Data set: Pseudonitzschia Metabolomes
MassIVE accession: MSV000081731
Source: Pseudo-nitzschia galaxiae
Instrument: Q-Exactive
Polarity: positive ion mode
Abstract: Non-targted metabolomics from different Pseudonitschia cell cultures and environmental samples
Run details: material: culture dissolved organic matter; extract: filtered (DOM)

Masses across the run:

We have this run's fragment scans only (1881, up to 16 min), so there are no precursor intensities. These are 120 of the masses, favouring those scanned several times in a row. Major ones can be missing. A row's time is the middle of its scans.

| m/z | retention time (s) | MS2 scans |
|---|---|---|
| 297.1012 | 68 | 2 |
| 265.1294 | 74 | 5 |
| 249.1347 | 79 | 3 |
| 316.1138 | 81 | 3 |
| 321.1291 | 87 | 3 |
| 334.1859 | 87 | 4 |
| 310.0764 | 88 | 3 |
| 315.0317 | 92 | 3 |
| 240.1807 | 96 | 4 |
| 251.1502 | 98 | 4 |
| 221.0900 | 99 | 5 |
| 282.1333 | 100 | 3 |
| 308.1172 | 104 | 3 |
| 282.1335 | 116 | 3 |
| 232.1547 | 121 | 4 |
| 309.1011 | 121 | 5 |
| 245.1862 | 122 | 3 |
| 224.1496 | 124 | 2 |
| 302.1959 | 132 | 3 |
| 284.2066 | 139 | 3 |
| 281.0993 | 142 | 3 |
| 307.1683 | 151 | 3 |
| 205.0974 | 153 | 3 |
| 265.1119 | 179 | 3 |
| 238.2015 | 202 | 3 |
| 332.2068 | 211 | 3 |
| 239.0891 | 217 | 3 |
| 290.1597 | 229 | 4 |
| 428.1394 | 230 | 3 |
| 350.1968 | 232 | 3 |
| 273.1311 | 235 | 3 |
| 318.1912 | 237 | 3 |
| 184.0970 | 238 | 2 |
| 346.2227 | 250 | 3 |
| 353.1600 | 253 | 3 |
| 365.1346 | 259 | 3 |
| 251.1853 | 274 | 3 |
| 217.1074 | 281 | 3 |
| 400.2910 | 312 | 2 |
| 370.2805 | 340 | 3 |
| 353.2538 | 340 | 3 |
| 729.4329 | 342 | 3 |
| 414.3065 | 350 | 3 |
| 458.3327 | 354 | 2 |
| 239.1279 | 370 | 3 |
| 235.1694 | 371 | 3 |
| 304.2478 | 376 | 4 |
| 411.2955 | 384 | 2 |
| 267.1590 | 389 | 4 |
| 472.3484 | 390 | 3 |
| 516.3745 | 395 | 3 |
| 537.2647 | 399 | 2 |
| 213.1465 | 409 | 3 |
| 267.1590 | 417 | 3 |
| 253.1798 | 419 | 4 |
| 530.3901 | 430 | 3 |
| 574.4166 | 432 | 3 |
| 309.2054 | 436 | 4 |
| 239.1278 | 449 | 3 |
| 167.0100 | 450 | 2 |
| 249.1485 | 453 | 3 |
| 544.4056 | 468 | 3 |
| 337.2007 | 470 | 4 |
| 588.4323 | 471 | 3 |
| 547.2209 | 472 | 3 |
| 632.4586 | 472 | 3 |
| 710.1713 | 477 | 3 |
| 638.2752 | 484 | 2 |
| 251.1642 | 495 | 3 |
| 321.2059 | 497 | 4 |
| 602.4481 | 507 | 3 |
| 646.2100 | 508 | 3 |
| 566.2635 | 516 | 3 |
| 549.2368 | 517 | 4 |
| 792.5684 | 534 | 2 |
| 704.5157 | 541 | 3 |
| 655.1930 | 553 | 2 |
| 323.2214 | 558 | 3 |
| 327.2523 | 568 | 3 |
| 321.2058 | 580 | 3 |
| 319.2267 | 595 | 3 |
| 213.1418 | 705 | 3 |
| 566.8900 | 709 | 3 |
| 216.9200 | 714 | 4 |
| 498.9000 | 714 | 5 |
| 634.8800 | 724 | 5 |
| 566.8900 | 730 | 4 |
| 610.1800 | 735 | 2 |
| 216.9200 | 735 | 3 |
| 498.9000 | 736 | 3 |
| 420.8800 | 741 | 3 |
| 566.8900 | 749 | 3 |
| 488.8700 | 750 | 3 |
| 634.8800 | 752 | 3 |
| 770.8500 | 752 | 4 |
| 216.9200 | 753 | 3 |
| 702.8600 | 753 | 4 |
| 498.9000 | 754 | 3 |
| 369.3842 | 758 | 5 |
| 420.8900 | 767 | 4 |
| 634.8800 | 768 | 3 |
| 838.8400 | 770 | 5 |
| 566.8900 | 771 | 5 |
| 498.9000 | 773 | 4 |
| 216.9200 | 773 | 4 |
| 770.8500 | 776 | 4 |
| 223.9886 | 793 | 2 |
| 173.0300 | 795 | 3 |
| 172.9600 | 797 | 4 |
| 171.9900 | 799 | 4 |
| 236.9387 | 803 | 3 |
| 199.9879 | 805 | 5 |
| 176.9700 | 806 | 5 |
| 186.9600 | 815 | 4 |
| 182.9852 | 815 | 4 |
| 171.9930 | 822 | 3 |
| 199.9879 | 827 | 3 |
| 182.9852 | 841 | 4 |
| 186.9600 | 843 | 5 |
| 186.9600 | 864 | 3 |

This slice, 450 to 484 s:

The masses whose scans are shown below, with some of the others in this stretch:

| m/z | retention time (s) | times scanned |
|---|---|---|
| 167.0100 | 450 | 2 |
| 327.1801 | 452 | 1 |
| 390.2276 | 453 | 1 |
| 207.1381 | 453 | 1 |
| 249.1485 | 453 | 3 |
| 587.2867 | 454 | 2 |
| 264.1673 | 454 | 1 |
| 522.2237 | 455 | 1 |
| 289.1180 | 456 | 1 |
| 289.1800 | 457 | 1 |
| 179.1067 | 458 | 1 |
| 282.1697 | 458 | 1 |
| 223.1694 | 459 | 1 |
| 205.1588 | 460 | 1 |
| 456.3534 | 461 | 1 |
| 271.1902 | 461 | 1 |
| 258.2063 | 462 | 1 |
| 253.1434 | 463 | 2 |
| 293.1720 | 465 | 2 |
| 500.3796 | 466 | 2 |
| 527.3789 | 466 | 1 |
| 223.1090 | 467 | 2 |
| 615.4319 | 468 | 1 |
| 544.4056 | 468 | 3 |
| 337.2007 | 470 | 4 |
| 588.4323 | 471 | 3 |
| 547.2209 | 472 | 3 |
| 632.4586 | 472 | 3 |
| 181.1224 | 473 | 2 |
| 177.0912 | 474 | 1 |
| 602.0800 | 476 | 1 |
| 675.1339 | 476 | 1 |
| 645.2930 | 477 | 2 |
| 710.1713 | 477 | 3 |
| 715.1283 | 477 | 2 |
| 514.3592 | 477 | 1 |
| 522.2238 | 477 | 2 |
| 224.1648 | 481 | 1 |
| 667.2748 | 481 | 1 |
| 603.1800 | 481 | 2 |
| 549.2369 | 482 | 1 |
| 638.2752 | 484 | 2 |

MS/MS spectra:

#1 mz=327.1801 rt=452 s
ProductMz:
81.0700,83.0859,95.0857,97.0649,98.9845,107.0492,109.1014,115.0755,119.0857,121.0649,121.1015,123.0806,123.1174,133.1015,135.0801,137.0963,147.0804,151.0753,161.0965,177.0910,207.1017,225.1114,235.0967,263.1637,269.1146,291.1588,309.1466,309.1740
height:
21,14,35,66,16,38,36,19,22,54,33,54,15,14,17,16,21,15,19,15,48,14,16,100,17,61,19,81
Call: C17H27O6+; most likely C17H26O6 as [M+H]+. No structure assigned.
Possible structures for C17H26O6 [M+H]+ (probability):
CC(=O)OCC1(C)OC2OC3(C)CCC4C(C)CCC1C24OO3 0.06
CC1CCC2C(C)C(CC(=O)O)OC3OC4(C)CCC1C32OO4 0.04
CC(=O)OC1OC2OC3(C)CCC4C(C)CCC(C1C)C24OO3 0.04
CC1CCC2C(C)(C(C)O)C(=O)OC3OC4(C)CCC1C32OO4 0.04
none of these 0.82
Fragment ions:
291.1588 C17H23O4+
263.1637 C16H23O3+
225.1114 C12H17O4+
207.1017 C12H15O3+
177.0910 C11H13O2+
161.0965 C11H13O+
151.0753 C9H11O2+
147.0804 C10H11O+
137.0963 C9H13O+
135.0801 C9H11O+
133.1015 C10H13+
123.1174 C9H15+
123.0806 C8H11O+
121.1015 C9H13+
121.0649 C8H9O+
119.0857 C9H11+
115.0755 C6H11O2+
109.1014 C8H13+
107.0492 C7H7O+
97.0649 C6H9O+
95.0857 C7H11+
83.0859 C6H11+
81.0700 C6H9+

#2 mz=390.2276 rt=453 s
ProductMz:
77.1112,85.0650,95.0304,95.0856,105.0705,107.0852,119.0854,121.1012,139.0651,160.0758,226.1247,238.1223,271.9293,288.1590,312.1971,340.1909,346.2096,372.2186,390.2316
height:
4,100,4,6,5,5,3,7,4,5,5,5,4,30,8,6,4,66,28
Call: Composition C22H32NO5+; not identified further.
Fragment ions:
390.2316 C22H32NO5+ (precursor)
372.2186 C22H30NO4+
340.1909 C21H26NO3+
312.1971 C20H26NO2+
288.1590 C17H22NO3+
160.0758 C10H10NO+
121.1012 C9H13+
107.0852 C8H11+
105.0705 C8H9+
95.0856 C7H11+
85.0650 C5H9O+

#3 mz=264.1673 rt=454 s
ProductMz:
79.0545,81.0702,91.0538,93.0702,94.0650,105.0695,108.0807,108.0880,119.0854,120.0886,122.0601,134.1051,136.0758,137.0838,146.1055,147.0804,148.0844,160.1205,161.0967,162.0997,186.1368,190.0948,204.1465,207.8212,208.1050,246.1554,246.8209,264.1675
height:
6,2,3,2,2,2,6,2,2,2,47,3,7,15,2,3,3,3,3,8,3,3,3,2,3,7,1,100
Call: Best ion formula, uncertain: C16H23O3+. What was isolated is the M+1 isotope of that ion.

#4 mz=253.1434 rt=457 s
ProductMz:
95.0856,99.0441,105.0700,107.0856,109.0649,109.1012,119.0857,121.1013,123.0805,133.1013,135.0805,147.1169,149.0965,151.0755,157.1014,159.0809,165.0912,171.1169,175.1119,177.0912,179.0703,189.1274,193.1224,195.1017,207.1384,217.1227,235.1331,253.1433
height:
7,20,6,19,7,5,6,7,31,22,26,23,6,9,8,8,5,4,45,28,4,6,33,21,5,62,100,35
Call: C14H21O4+; most likely C14H20O4 as [M+H]+. No structure assigned.
Fragment ions:
253.1433 C14H21O4+ (precursor)
235.1331 C14H19O3+
217.1227 C14H17O2+
207.1384 C13H19O2+
195.1017 C11H15O3+
193.1224 C12H17O2+
189.1274 C13H17O+
179.0703 C10H11O3+
177.0912 C11H13O2+
175.1119 C12H15O+
171.1169 C13H15+
165.0912 C10H13O2+
159.0809 C11H11O+
157.1014 C12H13+
151.0755 C9H11O2+
149.0965 C10H13O+
147.1169 C11H15+
135.0805 C9H11O+
133.1013 C10H13+
123.0805 C8H11O+
121.1013 C9H13+
119.0857 C9H11+
109.1012 C8H13+
109.0649 C7H9O+
107.0856 C8H11+
105.0700 C8H9+
99.0441 C5H7O2+
95.0856 C7H11+

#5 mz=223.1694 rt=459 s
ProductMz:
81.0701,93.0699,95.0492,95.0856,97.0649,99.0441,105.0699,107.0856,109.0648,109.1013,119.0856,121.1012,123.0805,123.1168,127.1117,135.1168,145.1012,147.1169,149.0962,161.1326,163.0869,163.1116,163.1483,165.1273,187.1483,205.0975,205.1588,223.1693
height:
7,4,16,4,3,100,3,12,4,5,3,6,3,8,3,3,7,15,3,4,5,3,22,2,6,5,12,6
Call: Composition C14H23O2+; not identified further.
Fragment ions:
223.1693 C14H23O2+ (precursor)
205.1588 C14H21O+
187.1483 C14H19+
163.1483 C12H19+
147.1169 C11H15+
145.1012 C11H13+
123.1168 C9H15+
121.1012 C9H13+
109.1013 C8H13+
109.0648 C7H9O+
107.0856 C8H11+
99.0441 C5H7O2+
95.0492 C6H7O+
81.0701 C6H9+

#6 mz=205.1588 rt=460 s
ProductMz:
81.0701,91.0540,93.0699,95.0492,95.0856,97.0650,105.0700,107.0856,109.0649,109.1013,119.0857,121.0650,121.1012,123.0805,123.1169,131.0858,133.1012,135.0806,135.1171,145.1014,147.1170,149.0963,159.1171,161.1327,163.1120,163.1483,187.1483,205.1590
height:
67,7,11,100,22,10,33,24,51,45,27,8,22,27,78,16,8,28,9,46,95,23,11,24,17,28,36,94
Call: Composition C14H21O+; not identified further.
Fragment ions:
205.1590 C14H21O+ (precursor)
187.1483 C14H19+
163.1483 C12H19+
163.1120 C11H15O+
161.1327 C12H17+
159.1171 C12H15+
149.0963 C10H13O+
147.1170 C11H15+
145.1014 C11H13+
135.1171 C10H15+
135.0806 C9H11O+
133.1012 C10H13+
131.0858 C10H11+
123.1169 C9H15+
123.0805 C8H11O+
121.1012 C9H13+
121.0650 C8H9O+
119.0857 C9H11+
109.1013 C8H13+
109.0649 C7H9O+
107.0856 C8H11+
105.0700 C8H9+
97.0650 C6H9O+
95.0856 C7H11+
95.0492 C6H7O+
93.0699 C7H9+
91.0540 C7H7+
81.0701 C6H9+

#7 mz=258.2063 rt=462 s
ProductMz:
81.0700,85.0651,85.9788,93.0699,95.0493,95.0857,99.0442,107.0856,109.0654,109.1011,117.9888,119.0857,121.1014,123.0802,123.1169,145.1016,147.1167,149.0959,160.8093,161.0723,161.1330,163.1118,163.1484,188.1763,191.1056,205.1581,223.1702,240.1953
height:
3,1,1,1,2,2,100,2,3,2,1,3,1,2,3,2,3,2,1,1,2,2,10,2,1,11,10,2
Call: C14H28NO3+; most likely C14H24O3 as [M+NH4]+. No structure assigned.
Fragment ions:
223.1702 C14H23O2+
205.1581 C14H21O+
163.1484 C12H19+
99.0442 C5H7O2+

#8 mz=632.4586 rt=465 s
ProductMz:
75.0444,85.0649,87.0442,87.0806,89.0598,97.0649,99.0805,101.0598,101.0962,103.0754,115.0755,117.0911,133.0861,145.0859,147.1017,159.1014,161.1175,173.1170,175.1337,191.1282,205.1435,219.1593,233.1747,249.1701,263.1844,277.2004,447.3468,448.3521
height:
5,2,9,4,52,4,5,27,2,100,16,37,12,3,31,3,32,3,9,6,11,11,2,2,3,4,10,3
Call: C30H66NO12+; most likely C30H62O12 as [M+NH4]+. No structure assigned.
Fragment ions:
219.1593 C11H23O4+
205.1435 C10H21O4+
191.1282 C9H19O4+
175.1337 C9H19O3+
161.1175 C8H17O3+
147.1017 C7H15O3+
133.0861 C6H13O3+
117.0911 C6H13O2+
115.0755 C6H11O2+
103.0754 C5H11O2+
101.0598 C5H9O2+
99.0805 C6H11O+
89.0598 C4H9O2+
87.0442 C4H7O2+
75.0444 C3H7O2+

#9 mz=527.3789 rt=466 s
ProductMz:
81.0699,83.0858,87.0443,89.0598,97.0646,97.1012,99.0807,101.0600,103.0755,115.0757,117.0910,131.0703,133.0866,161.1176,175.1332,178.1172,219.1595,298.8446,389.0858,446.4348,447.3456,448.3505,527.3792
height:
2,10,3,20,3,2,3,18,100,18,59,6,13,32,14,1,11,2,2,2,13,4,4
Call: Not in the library, but it fragments like PPG (8) (CC(O)COC(C)COC(C)COC(C)COC(C)COC(C)COC(C)COC(C)CO) offset by +44.0262 = +C2H4O. That gives C26H54O10 ([M+H]+). The scaffold is a hypothesis.
Fragment ions:
527.3792 C26H55O10+ (precursor)
219.1595 C11H23O4+
175.1332 C9H19O3+
161.1176 C8H17O3+
117.0910 C6H13O2+
115.0757 C6H11O2+
103.0755 C5H11O2+
101.0600 C5H9O2+
99.0807 C6H11O+

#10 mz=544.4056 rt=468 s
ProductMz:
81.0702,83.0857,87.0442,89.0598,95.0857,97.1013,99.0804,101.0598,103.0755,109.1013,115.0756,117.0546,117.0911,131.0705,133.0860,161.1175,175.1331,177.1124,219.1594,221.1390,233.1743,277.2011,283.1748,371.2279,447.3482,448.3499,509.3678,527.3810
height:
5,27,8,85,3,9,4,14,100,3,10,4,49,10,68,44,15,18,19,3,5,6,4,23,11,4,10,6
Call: Elutes with scan 9, and together they fit one molecule, C26H54O10, as [M+H]+ there and [M+NH4]+ here. So this ion is probably C26H58NO10+.
Possible structures for C26H54O10 [M+NH4]+ (probability):
OCCCCCCCCCCOCCOCCOCCOCCOCCOCCOCCOCCO (in silico) 0.10
CCCCCCCCC(O)COCCOCCOCCOCCOCCOCCOCCOCCO 0.04
none of these 0.86
Fragment ions:
527.3810 C26H55O10+
509.3678 C26H53O9+
371.2279 C16H35O9+
277.2011 C14H29O5+
233.1743 C12H25O4+
219.1594 C11H23O4+
177.1124 C8H17O4+
175.1331 C9H19O3+
161.1175 C8H17O3+
133.0860 C6H13O3+
131.0705 C6H11O3+
117.0911 C6H13O2+
115.0756 C6H11O2+
103.0755 C5H11O2+
101.0598 C5H9O2+
97.1013 C7H13+
89.0598 C4H9O2+
87.0442 C4H7O2+
83.0857 C6H11+
81.0702 C6H9+

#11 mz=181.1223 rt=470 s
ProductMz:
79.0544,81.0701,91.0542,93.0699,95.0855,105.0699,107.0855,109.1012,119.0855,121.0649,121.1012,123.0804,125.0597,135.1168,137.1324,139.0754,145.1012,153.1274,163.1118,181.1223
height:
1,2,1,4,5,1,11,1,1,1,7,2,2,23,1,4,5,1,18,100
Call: C11H16O2, seen as [M+H]+. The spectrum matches Dihydroactinidiolide, CC1(C)CCCC2(C)OC(=O)C=C12 (MSI level 2).
Fragment ions:
181.1223 C11H17O2+ (precursor)
163.1118 C11H15O+
153.1274 C10H17O+
145.1012 C11H13+
139.0754 C8H11O2+
137.1324 C10H17+
135.1168 C10H15+
125.0597 C7H9O2+
123.0804 C8H11O+
121.1012 C9H13+
121.0649 C8H9O+
119.0855 C9H11+
109.1012 C8H13+
107.0855 C8H11+
105.0699 C8H9+
95.0855 C7H11+
93.0699 C7H9+
91.0542 C7H7+
81.0701 C6H9+
79.0544 C6H7+

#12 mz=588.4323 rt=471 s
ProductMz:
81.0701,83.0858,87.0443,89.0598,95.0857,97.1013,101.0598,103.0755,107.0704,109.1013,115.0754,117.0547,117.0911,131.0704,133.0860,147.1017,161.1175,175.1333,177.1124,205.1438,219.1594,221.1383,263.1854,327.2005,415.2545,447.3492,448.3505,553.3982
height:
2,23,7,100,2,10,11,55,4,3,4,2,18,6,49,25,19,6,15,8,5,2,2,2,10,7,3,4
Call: C28H62NO11+; most likely C28H58O11 as [M+NH4]+. No structure assigned.
Possible structures for C28H58O11 [M+NH4]+ (probability):
OCCCCCCCCCCOCCOCCOCCOCCOCCOCCOCCOCCOCCO (in silico) 0.09
CCCCCCCCOCCOCCOCCOCCOCCOCCOCCOCCOCCOCCO 0.07
CCCCCCCOCCOCCOCCOCCOCCOCCOCCOCCOCCOCCOC 0.04
none of these 0.80
Fragment ions:
415.2545 C18H39O10+
219.1594 C11H23O4+
205.1438 C10H21O4+
177.1124 C8H17O4+
175.1333 C9H19O3+
161.1175 C8H17O3+
147.1017 C7H15O3+
133.0860 C6H13O3+
131.0704 C6H11O3+
117.0911 C6H13O2+
115.0754 C6H11O2+
103.0755 C5H11O2+
101.0598 C5H9O2+
97.1013 C7H13+
89.0598 C4H9O2+
87.0443 C4H7O2+
83.0858 C6H11+

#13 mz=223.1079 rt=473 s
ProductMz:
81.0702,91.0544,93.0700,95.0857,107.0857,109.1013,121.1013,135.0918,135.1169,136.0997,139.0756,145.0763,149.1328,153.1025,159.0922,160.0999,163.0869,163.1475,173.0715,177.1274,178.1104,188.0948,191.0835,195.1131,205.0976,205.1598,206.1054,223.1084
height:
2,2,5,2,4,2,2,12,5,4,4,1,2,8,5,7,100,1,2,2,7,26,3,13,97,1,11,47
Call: C11H15N2O3+; most likely C11H14N2O3 as [M+H]+. No structure assigned.
Fragment ions:
223.1084 C11H15N2O3+ (precursor)
206.1054 C11H14N2O2+•
205.0976 C11H13N2O2+
195.1131 C10H15N2O2+
188.0948 C11H12N2O+•
163.0869 C9H11N2O+
159.0922 C10H11N2+
153.1025 C8H13N2O+
135.1169 C10H15+
135.0918 C8H11N2+
107.0857 C8H11+
93.0700 C7H9+

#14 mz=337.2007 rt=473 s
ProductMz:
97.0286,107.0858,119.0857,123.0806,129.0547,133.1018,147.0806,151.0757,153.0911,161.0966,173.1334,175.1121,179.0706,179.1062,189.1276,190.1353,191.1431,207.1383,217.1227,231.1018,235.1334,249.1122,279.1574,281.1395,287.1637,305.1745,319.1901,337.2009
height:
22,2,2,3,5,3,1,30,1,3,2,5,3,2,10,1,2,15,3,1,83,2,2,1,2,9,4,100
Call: C19H29O5+; most likely C19H28O5 as [M+H]+. No structure assigned.
Fragment ions:
337.2009 C19H29O5+ (precursor)
319.1901 C19H27O4+
305.1745 C18H25O4+
235.1334 C14H19O3+
207.1383 C13H19O2+
189.1276 C13H17O+
175.1121 C12H15O+
151.0757 C9H11O2+
129.0547 C6H9O3+
97.0286 C5H5O2+

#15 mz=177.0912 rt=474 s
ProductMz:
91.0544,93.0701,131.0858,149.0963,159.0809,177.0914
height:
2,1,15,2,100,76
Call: C11H13O2+; most likely C11H12O2 as [M+H]+. No structure assigned.
Fragment ions:
177.0914 C11H13O2+ (precursor)
159.0809 C11H11O+
131.0858 C10H11+

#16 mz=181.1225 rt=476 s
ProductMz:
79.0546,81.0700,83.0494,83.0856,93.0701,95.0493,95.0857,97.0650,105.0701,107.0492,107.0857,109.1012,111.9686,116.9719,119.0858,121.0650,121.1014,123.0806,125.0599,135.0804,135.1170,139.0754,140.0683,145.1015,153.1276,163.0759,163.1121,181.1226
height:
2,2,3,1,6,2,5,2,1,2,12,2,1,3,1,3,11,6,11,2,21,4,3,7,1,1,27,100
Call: Neutral formula C11H16O2 ([M+H]+); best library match Dihydroactinidiolide, SMILES CC1(C)CCCC2(C)OC(=O)C=C12.
Fragment ions:
181.1226 C11H17O2+ (precursor)
163.1121 C11H15O+
153.1276 C10H17O+
145.1015 C11H13+
139.0754 C8H11O2+
135.1170 C10H15+
125.0599 C7H9O2+
123.0806 C8H11O+
121.1014 C9H13+
121.0650 C8H9O+
119.0858 C9H11+
109.1012 C8H13+
107.0857 C8H11+
107.0492 C7H7O+
105.0701 C8H9+
97.0650 C6H9O+
95.0857 C7H11+
93.0701 C7H9+
83.0856 C6H11+
81.0700 C6H9+
79.0546 C6H7+

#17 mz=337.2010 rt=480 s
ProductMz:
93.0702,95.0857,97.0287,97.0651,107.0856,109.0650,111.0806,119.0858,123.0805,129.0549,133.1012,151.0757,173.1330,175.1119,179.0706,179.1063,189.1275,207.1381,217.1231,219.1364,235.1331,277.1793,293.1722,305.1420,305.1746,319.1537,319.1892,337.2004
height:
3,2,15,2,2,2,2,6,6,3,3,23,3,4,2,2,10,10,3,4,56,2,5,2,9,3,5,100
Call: Composition C19H29O5+; not identified further.
Fragment ions:
337.2004 C19H29O5+ (precursor)
305.1746 C18H25O4+
235.1331 C14H19O3+
217.1231 C14H17O2+
207.1381 C13H19O2+
189.1275 C13H17O+
175.1119 C12H15O+
173.1330 C13H17+
151.0757 C9H11O2+
133.1012 C10H13+
129.0549 C6H9O3+
123.0805 C8H11O+
119.0858 C9H11+
97.0287 C5H5O2+
93.0702 C7H9+

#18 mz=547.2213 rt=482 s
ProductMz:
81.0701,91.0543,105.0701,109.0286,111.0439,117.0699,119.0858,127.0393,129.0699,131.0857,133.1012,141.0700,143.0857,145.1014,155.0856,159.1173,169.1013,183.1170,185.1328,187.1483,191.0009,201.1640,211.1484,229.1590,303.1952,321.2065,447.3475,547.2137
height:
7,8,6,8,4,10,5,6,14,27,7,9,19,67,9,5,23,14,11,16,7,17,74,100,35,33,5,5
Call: Tentatively the lipid SQMG 16:5 (C25H38O11S, [M+H]+).
Fragment ions:
321.2065 C19H29O4+
303.1952 C19H27O3+
229.1590 C16H21O+
211.1484 C16H19+
201.1640 C15H21+
191.0009 C6H7O5S+
187.1483 C14H19+
185.1328 C14H17+
183.1170 C14H15+
169.1013 C13H13+
159.1173 C12H15+
155.0856 C12H11+
145.1014 C11H13+
143.0857 C11H11+
141.0700 C11H9+
133.1012 C10H13+
131.0857 C10H11+
129.0699 C10H9+
127.0393 C6H7O3+
119.0858 C9H11+
117.0699 C9H9+
111.0439 C6H7O2+
109.0286 C6H5O2+
105.0701 C8H9+
91.0543 C7H7+
81.0701 C6H9+

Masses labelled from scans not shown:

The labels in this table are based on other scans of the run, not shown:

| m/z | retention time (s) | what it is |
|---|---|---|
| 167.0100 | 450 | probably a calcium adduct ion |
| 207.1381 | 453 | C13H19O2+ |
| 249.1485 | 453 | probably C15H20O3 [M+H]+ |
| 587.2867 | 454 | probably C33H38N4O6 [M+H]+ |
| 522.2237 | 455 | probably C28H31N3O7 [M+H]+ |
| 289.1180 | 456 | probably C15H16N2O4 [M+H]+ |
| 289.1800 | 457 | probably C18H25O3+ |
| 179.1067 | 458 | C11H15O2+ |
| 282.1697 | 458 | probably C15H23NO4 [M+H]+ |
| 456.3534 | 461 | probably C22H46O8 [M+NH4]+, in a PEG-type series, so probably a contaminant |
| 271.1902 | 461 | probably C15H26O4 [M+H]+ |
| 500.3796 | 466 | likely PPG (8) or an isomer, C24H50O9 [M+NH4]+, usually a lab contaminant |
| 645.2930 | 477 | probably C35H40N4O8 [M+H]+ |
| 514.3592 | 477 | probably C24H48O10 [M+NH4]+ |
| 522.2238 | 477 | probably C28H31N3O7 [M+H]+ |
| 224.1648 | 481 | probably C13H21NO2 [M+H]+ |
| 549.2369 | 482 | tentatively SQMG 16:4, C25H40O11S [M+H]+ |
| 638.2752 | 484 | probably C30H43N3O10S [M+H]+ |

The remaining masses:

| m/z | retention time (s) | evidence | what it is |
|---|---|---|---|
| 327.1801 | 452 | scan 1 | probably C17H26O6 [M+H]+ |
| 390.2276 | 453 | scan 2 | C22H32NO5+ |
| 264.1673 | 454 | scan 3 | perhaps an isotope peak of C16H23O3+ |
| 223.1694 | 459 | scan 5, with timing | probably [M+H-H2O]+ of the molecule that gives 258.2063 (C14H24O3) |
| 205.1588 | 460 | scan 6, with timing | probably [M+H-2H2O]+ of the molecule that gives 258.2063 (C14H24O3) |
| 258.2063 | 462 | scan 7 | probably C14H24O3 [M+NH4]+ |
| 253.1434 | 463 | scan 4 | probably C14H20O4 [M+H]+ |
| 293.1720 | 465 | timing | probably [M+Na]+ of the molecule that gives 271.1902 (C15H26O4) |
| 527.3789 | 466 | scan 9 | probably C26H54O10 [M+H]+ |
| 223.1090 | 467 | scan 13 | probably C11H14N2O3 [M+H]+ |
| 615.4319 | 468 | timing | probably [M+H]+ of the molecule that gives 632.4586 (C30H62O12), in a PEG-type series, so probably a contaminant |
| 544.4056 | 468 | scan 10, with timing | probably [M+NH4]+ of the molecule that gives 527.3789 (C26H54O10) |
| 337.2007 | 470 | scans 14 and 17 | probably C19H28O5 [M+H]+ |
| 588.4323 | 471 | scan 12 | probably C28H58O11 [M+NH4]+, in a PEG-type series, so probably a contaminant |
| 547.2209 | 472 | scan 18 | tentatively SQMG 16:5, C25H38O11S [M+H]+ |
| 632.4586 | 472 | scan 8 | probably C30H62O12 [M+NH4]+, in a PEG-type series, so probably a contaminant |
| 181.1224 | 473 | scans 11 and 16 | putatively Dihydroactinidiolide, C11H16O2 [M+H]+ |
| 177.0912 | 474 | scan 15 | probably C11H12O2 [M+H]+ |
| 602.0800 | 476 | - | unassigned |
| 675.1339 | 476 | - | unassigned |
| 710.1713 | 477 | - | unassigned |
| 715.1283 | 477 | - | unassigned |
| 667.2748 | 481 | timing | probably [M+Na]+ of the molecule that gives 645.2930 (C35H40N4O8) |
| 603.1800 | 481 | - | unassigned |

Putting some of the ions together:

- At 461 s, 2 masses probably come from one molecule, C15H26O4: 271.1902 [M+H]+ and 293.1720 [M+Na]+.
- At 462 s, 3 masses probably come from one molecule, C14H24O3: 258.2063 [M+NH4]+, 223.1694 [M+H-H2O]+ and 205.1588 [M+H-2H2O]+.
- At 466 s, 2 masses probably come from one molecule, C26H54O10: 527.3789 [M+H]+ and 544.4056 [M+NH4]+.
- At 472 s, 2 masses probably come from one molecule, C30H62O12, in a PEG-type series, so probably a contaminant: 632.4586 [M+NH4]+ and 615.4319 [M+H]+.
- At 477 s, 2 masses probably come from one molecule, C35H40N4O8: 645.2930 [M+H]+ and 667.2748 [M+Na]+.